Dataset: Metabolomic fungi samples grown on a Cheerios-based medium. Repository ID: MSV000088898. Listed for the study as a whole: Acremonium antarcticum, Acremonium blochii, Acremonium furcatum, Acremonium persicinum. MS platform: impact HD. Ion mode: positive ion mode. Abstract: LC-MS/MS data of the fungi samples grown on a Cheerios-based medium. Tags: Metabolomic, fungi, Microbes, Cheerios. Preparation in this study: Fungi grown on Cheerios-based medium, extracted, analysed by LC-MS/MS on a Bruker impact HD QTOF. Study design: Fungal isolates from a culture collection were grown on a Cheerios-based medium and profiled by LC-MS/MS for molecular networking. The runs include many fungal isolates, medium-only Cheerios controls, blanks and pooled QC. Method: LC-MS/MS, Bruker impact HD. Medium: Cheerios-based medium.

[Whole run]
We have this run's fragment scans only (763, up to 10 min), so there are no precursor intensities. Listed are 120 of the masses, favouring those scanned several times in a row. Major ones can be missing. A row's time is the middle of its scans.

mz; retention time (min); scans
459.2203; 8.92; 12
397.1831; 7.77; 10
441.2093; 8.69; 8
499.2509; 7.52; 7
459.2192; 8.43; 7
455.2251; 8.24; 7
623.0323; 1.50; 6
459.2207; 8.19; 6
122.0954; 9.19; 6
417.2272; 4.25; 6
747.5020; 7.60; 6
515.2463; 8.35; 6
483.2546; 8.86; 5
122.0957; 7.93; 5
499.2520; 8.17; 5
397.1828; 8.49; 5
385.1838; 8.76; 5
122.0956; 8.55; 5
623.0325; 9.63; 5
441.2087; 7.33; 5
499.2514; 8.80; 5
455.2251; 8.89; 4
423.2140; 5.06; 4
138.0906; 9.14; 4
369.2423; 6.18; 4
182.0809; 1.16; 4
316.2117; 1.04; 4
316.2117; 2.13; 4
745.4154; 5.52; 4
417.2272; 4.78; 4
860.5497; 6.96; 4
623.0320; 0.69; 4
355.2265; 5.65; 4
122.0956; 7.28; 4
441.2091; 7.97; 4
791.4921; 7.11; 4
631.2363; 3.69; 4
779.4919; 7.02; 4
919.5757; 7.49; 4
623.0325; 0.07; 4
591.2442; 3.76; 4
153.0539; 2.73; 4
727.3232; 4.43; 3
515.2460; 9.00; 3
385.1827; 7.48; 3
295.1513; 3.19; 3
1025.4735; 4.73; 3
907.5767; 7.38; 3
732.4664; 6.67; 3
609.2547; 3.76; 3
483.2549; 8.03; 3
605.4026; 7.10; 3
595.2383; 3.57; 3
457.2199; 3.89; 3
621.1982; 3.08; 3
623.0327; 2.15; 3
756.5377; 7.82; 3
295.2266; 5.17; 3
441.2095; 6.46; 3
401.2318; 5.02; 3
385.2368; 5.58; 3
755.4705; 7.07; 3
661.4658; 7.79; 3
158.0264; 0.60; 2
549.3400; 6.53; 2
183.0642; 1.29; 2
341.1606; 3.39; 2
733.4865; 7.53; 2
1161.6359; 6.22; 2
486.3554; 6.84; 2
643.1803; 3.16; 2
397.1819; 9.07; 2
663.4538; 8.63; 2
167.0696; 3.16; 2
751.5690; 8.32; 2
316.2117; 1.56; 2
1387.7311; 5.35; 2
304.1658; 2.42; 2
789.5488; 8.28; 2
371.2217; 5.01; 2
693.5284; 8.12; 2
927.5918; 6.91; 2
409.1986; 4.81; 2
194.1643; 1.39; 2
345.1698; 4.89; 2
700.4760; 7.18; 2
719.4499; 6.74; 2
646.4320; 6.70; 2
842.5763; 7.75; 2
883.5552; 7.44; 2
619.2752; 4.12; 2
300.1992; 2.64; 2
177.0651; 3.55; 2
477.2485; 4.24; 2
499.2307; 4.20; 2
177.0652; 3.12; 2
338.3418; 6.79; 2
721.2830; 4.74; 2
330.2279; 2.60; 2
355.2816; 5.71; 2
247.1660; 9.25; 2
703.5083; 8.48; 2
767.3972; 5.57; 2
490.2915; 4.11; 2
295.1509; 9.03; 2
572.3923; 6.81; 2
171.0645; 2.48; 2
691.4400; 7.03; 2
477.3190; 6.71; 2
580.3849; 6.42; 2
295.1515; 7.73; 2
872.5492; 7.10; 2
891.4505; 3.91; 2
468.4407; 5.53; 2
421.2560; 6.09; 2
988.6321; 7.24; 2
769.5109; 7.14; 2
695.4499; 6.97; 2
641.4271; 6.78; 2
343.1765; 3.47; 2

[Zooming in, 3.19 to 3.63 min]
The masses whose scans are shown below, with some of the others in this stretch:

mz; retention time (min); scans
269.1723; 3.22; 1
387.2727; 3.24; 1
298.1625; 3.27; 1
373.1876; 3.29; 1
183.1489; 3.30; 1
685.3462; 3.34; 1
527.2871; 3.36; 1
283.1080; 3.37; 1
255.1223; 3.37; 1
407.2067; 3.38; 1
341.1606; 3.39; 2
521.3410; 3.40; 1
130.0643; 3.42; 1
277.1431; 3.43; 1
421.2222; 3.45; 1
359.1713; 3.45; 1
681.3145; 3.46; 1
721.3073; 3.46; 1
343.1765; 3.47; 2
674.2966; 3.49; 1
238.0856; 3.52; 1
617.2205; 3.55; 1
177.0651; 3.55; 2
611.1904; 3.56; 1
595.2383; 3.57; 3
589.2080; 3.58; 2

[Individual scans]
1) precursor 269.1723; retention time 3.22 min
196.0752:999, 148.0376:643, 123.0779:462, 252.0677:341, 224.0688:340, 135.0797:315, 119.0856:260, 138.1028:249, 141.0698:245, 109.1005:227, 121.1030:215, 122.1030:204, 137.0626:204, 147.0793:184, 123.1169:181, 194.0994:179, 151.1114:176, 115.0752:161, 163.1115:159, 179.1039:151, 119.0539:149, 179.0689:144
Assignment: Small ions: 135.0797 C9H11O+, 115.0752 C6H11O2+, 109.1005 C8H13+. Formula: undetermined. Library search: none.

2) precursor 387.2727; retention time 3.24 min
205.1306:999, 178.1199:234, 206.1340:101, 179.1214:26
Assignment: Composition C20H36N4NaO2+; not identified further.
Peak formulas, by exact mass: 178.1199 C9H17NNaO+; 205.1306 C10H18N2NaO+

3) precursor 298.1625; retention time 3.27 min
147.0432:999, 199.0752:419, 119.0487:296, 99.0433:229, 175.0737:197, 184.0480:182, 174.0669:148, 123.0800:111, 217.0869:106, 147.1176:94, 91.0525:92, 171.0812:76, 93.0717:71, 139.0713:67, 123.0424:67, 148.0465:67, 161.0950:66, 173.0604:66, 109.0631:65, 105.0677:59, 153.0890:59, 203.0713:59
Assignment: Small ions: 161.0950 C11H13O+, 99.0433 C5H7O2+. Formula: undetermined. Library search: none.

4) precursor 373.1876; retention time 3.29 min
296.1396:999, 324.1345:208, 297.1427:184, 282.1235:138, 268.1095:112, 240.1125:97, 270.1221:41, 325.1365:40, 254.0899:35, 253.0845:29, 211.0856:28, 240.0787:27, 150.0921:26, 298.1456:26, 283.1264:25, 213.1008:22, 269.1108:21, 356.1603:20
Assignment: Likely formula C19H24N4O4 ([M+H]+, ion C19H25N4O4+).

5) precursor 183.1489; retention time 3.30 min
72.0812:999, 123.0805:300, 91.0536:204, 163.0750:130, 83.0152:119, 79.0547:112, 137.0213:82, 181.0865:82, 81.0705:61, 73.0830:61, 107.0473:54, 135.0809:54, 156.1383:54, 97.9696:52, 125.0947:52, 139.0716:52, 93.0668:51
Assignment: Tentative composition C10H19N2O+. May be an in-source fragment.
Peak formulas, by exact mass: 72.0812 C4H10N+; 79.0547 C6H7+; 81.0705 C6H9+; 91.0536 C7H7+; 125.0947 C8H13O+ (loss of C2H6N2); 156.1383 C9H18NO+ (loss of HCN)

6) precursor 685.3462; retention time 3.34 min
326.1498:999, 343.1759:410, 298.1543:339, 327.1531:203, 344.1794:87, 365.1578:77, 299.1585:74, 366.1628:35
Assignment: Tentative composition C36H45N8O6+. This ion alone may not settle the call.
Peak formulas, by exact mass: 298.1543 C17H20N3O2+; 326.1498 C20H22O4+•; 343.1759 C18H23N4O3+

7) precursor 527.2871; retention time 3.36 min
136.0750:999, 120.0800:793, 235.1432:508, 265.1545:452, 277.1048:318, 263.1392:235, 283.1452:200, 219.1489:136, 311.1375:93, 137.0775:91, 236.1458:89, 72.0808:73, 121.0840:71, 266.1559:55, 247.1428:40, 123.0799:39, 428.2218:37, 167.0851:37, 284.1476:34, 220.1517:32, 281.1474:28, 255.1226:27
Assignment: Likely formula C28H38N4O6 ([M+H]+, ion C28H39N4O6+). Likely class: Polypeptides.
Peak formulas, by exact mass: 72.0808 C4H10N+; 120.0800 C8H10N+; 136.0750 C8H10NO+; 219.1489 C13H19N2O+; 235.1432 C13H19N2O2+; 265.1545 C14H21N2O3+; 277.1048 C13H15N3O4+•; 311.1375 C18H19N2O3+
Chance of each structure for C28H38N4O6 [M+H]+: CC(C)C(N)C(=O)NC(Cc1ccc(O)cc1)C(=O)NC(Cc1ccccc1)C(=O)NC(C(=O)O)C(C)C (in silico), p=0.19; not listed, p=0.81

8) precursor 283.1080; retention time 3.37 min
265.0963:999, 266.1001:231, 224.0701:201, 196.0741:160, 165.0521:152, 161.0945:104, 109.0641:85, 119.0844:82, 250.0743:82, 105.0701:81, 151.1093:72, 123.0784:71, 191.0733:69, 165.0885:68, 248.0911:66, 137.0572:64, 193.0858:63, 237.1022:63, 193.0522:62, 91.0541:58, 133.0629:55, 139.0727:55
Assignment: Likely formula C16H14N2O3 ([M+H]+, ion C16H15N2O3+). A better scan would help confirm this.
Peak formulas, by exact mass: 91.0541 C7H7+; 105.0701 C8H9+; 109.0641 C7H9O+; 119.0844 C9H11+; 196.0741 C13H10NO+ (loss of C3H5NO2); 224.0701 C14H10NO2+ (loss of C2H5NO); 237.1022 C15H13N2O+ (loss of CH2O2); 265.0963 C16H13N2O2+ (loss of H2O)

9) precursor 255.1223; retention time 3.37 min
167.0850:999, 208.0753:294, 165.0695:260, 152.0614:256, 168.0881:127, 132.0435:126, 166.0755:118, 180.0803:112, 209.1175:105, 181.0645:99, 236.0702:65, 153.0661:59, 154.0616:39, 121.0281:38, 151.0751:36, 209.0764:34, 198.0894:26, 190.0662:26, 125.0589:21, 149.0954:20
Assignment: Composition C13H19O5+; not identified further. A better scan would help confirm this.

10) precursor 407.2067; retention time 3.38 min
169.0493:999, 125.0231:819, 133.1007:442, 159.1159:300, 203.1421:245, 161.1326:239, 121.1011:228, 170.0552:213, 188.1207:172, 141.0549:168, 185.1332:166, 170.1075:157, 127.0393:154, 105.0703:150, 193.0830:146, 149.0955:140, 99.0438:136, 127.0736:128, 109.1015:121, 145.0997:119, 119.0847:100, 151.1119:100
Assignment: Likely formula C22H30O7 ([M+H]+, ion C22H31O7+).
Peak formulas, by exact mass: 99.0438 C5H7O2+; 105.0703 C8H9+; 109.1015 C8H13+; 119.0847 C9H11+; 121.1011 C9H13+; 125.0231 C6H5O3+; 127.0393 C6H7O3+; 133.1007 C10H13+; 141.0549 C7H9O3+; 145.0997 C11H13+; 149.0955 C10H13O+; 151.1119 C10H15O+; 159.1159 C12H15+; 161.1326 C12H17+; 169.0493 C8H9O4+; 170.1075 C13H14+•; 203.1421 C14H19O+

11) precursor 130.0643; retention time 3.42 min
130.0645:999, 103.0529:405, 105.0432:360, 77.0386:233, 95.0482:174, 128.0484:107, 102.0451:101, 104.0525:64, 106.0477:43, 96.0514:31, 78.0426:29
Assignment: Mass differences fit HCN to 103.0529. Small ions: 77.0386 C6H5+. Formula: undetermined. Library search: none.

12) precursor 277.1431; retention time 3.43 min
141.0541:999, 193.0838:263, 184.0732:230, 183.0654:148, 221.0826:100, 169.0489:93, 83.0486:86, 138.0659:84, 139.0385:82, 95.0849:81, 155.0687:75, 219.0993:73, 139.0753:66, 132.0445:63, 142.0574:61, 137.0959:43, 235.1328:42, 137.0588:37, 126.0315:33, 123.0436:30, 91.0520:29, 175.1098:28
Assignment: Likely formula C16H20O4 ([M+H]+, ion C16H21O4+).
Peak formulas, by exact mass: 83.0486 C5H7O+; 95.0849 C7H11+; 137.0959 C9H13O+; 139.0385 C7H7O3+; 139.0753 C8H11O2+; 141.0541 C7H9O3+; 169.0489 C8H9O4+; 183.0654 C9H11O4+ (loss of C7H10); 235.1328 C14H19O3+ (loss of C2H2O)

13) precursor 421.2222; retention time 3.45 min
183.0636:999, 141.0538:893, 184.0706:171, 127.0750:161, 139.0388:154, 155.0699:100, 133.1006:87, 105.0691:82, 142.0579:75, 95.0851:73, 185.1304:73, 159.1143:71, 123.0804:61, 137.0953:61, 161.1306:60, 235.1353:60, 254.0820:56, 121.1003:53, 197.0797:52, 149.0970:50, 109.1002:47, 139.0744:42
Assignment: Likely formula C23H32O7 ([M+H]+, ion C23H33O7+). Likely class: Pyrans.
Peak formulas, by exact mass: 95.0851 C7H11+; 105.0691 C8H9+; 109.1002 C8H13+; 121.1003 C9H13+; 127.0750 C7H11O2+; 133.1006 C10H13+; 137.0953 C9H13O+; 139.0388 C7H7O3+; 139.0744 C8H11O2+; 141.0538 C7H9O3+; 155.0699 C8H11O3+; 183.0636 C9H11O4+
Chance of each structure for C23H32O7 [M+H]+: Norpenicyrone, COc1cc(=O)oc(C(C)(O)C=C(C)C(O)C(C)=CC2(C)OC(C)C3(C)OC23)c1C, p=0.07; COc1cc(=O)oc(C(C)(O)C(O)C(C)=CC(C)=CC2(C)OC(C)C3(C)OC23)c1C, p=0.05; not listed, p=0.88

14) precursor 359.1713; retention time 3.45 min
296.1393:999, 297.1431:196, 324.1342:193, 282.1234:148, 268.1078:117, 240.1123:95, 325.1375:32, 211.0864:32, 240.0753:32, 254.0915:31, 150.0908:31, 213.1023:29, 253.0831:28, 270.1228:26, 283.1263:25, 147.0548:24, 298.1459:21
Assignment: Tentative composition C18H23N4O4+.

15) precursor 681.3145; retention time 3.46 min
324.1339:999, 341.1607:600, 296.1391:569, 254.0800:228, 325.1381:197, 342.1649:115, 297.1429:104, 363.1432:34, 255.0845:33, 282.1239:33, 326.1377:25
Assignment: Likely formula C18H20N4O3 ([2M+H]+, ion C36H41N8O6+). This ion alone may not settle the call.
Peak formulas, by exact mass: 254.0800 C15H12NO3+; 296.1391 C17H18N3O2+; 324.1339 C18H18N3O3+; 341.1607 C20H23NO4+•

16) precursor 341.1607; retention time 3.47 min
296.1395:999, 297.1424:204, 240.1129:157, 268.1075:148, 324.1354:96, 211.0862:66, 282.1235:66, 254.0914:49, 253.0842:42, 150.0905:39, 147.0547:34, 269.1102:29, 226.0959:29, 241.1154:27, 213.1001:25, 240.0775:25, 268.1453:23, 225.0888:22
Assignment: Appears at about the same time as scan 15, and together they fit one molecule, C18H20N4O3, as [2M+H]+ there and [M+H]+ here. That would make the ion C18H21N4O3+.

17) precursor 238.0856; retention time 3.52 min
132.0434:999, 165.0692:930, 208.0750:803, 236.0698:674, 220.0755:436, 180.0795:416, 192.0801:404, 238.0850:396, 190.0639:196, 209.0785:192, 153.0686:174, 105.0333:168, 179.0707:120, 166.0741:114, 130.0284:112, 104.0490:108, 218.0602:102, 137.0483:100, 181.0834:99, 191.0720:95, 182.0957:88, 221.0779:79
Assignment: Likely formula C15H11NO2 ([M+H]+, ion C15H12NO2+).
Peak formulas, by exact mass: 104.0490 C7H6N+; 105.0333 C7H5O+; 132.0434 C8H6NO+; 153.0686 C12H9+ (loss of C3H3NO2); 165.0692 C13H9+ (loss of C2H3NO2); 180.0795 C13H10N+ (loss of C2H2O2); 182.0957 C13H12N+ (loss of C2O2); 190.0639 C14H8N+ (loss of CH4O2); 192.0801 C14H10N+ (loss of CH2O2); 208.0750 C14H10NO+ (loss of CH2O); 220.0755 C15H10NO+ (loss of H2O); 238.0850 precursor

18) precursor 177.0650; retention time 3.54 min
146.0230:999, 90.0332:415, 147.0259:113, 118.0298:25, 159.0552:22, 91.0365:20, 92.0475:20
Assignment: [M+H]+ of C9H8N2O2; best candidate, uncertain: 3-methyl-1H-quinazoline-2,4-dione, Cn1c(=O)[nH]c2ccccc2c1=O.
Peak formulas, by exact mass: 90.0332 C6H4N+ (loss of C3H5NO2)
Chance of each structure for C9H8N2O2 [M+H]+: 3-methyl-1H-quinazoline-2,4-dione, Cn1c(=O)[nH]c2ccccc2c1=O, p=0.64; not listed, p=0.36

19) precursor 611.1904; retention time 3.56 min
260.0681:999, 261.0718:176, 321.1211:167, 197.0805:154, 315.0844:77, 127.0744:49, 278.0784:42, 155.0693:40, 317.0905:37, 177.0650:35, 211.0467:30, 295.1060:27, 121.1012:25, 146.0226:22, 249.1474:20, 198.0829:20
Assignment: Composition C34H28N4NaO6+; not identified further. This ion alone may not settle the call.
Peak formulas, by exact mass: 127.0744 C7H11O2+; 278.0784 C15H13NNaO3+

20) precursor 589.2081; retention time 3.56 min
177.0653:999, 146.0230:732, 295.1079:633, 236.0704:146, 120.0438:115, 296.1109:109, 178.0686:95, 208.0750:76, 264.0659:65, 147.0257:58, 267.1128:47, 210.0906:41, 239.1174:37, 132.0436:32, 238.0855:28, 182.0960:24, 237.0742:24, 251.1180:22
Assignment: Composition C34H29N4O6+; not identified further. Likely class: Benzodiazepines.
Peak formulas, by exact mass: 120.0438 C7H6NO+; 177.0653 C9H9N2O2+; 208.0750 C14H10NO+; 210.0906 C14H12NO+; 236.0704 C15H10NO2+; 267.1128 C16H15N2O2+

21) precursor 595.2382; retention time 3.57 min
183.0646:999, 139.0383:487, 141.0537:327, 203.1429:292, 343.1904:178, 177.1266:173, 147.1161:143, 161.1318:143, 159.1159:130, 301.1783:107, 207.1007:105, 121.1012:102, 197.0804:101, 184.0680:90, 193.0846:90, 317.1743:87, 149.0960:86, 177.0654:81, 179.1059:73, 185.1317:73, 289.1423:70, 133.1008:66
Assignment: Tentative composition C29H39O13+.
Peak formulas, by exact mass: 121.1012 C9H13+; 133.1008 C10H13+; 139.0383 C7H7O3+; 141.0537 C7H9O3+; 147.1161 C11H15+; 149.0960 C10H13O+; 159.1159 C12H15+; 161.1318 C12H17+; 177.1266 C12H17O+; 179.1059 C11H15O2+; 183.0646 C9H11O4+; 185.1317 C14H17+; 193.0846 C11H13O3+; 203.1429 C14H19O+; 207.1007 C12H15O3+; 289.1423 C17H21O4+; 301.1783 C19H25O3+; 317.1743 C19H25O4+

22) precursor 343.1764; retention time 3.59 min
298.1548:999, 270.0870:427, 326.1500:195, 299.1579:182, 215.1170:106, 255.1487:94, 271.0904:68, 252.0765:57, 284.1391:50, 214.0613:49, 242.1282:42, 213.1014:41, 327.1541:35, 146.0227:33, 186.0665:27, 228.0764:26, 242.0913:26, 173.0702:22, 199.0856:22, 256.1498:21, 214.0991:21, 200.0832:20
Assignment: Tentatively Polonimide C, CC(C)CC1NC(=O)C(CCC(N)=O)n2c1nc1ccccc1c2=O or a related isomer (C18H22N4O3, [M+H]+). Likely class: Diazanaphthalenes.
Peak formulas, by exact mass: 213.1014 C13H13N2O+; 215.1170 C13H15N2O+; 242.1282 C14H16N3O+; 255.1487 C16H19N2O+ (loss of C2H4N2O2); 270.0870 C14H12N3O3+ (loss of C4H11N); 284.1391 C16H18N3O2+ (loss of C2H5NO); 298.1548 C17H20N3O2+ (loss of CH3NO)
Chance of each structure for C18H22N4O3 [M+H]+: Polonimide C, CC(C)CC1NC(=O)C(CCC(N)=O)n2c1nc1ccccc1c2=O, p=0.41; CCC(C)C1NC(=O)C(CCC(N)=O)n2c1nc1ccccc1c2=O, p=0.21; not listed, p=0.38

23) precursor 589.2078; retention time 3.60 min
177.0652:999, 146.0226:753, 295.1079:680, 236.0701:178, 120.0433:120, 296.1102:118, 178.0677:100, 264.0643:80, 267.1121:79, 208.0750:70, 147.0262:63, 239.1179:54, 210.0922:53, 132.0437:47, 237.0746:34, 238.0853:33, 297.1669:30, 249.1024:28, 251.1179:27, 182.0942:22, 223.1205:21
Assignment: Composition C34H29N4O6+; not identified further. Likely class: Benzodiazepines.
Peak formulas, by exact mass: 120.0433 C7H6NO+; 132.0437 C8H6NO+; 177.0652 C9H9N2O2+; 208.0750 C14H10NO+; 236.0701 C15H10NO2+; 239.1179 C15H15N2O+; 264.0643 C16H10NO3+; 267.1121 C16H15N2O2+

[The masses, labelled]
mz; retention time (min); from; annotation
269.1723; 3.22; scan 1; unknown
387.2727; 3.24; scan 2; C20H36N4NaO2+
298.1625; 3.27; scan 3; unknown
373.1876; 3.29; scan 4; probably C19H24N4O4 [M+H]+
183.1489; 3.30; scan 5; tentatively C10H19N2O+
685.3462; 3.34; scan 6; tentatively C36H45N8O6+
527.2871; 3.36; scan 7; probably C28H38N4O6 [M+H]+
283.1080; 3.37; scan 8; probably C16H14N2O3 [M+H]+
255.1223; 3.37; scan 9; probably C13H19O5+
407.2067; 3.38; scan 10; probably C22H30O7 [M+H]+
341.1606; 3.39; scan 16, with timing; probably [M+H]+ of the molecule that gives 681.3145 (C18H20N4O3)
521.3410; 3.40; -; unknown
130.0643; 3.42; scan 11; unknown
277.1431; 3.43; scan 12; probably C16H20O4 [M+H]+
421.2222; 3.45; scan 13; probably C23H32O7 [M+H]+
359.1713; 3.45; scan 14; tentatively C18H23N4O4+
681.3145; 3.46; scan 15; probably C18H20N4O3 [2M+H]+
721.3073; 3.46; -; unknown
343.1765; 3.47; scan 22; tentatively Polonimide C or an isomer, C18H22N4O3 [M+H]+
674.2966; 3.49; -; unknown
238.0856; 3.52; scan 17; probably C15H11NO2 [M+H]+
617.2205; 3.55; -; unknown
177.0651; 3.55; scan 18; tentatively 3-methyl-1H-quinazoline-2,4-dione, C9H8N2O2 [M+H]+
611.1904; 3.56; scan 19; probably C34H28N4NaO6+
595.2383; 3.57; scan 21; tentatively C29H39O13+
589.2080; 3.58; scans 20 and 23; C34H29N4O6+

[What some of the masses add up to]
- At 3.46 min, 2 masses probably come from one molecule, C18H20N4O3: 681.3145 [2M+H]+ and 341.1606 [M+H]+.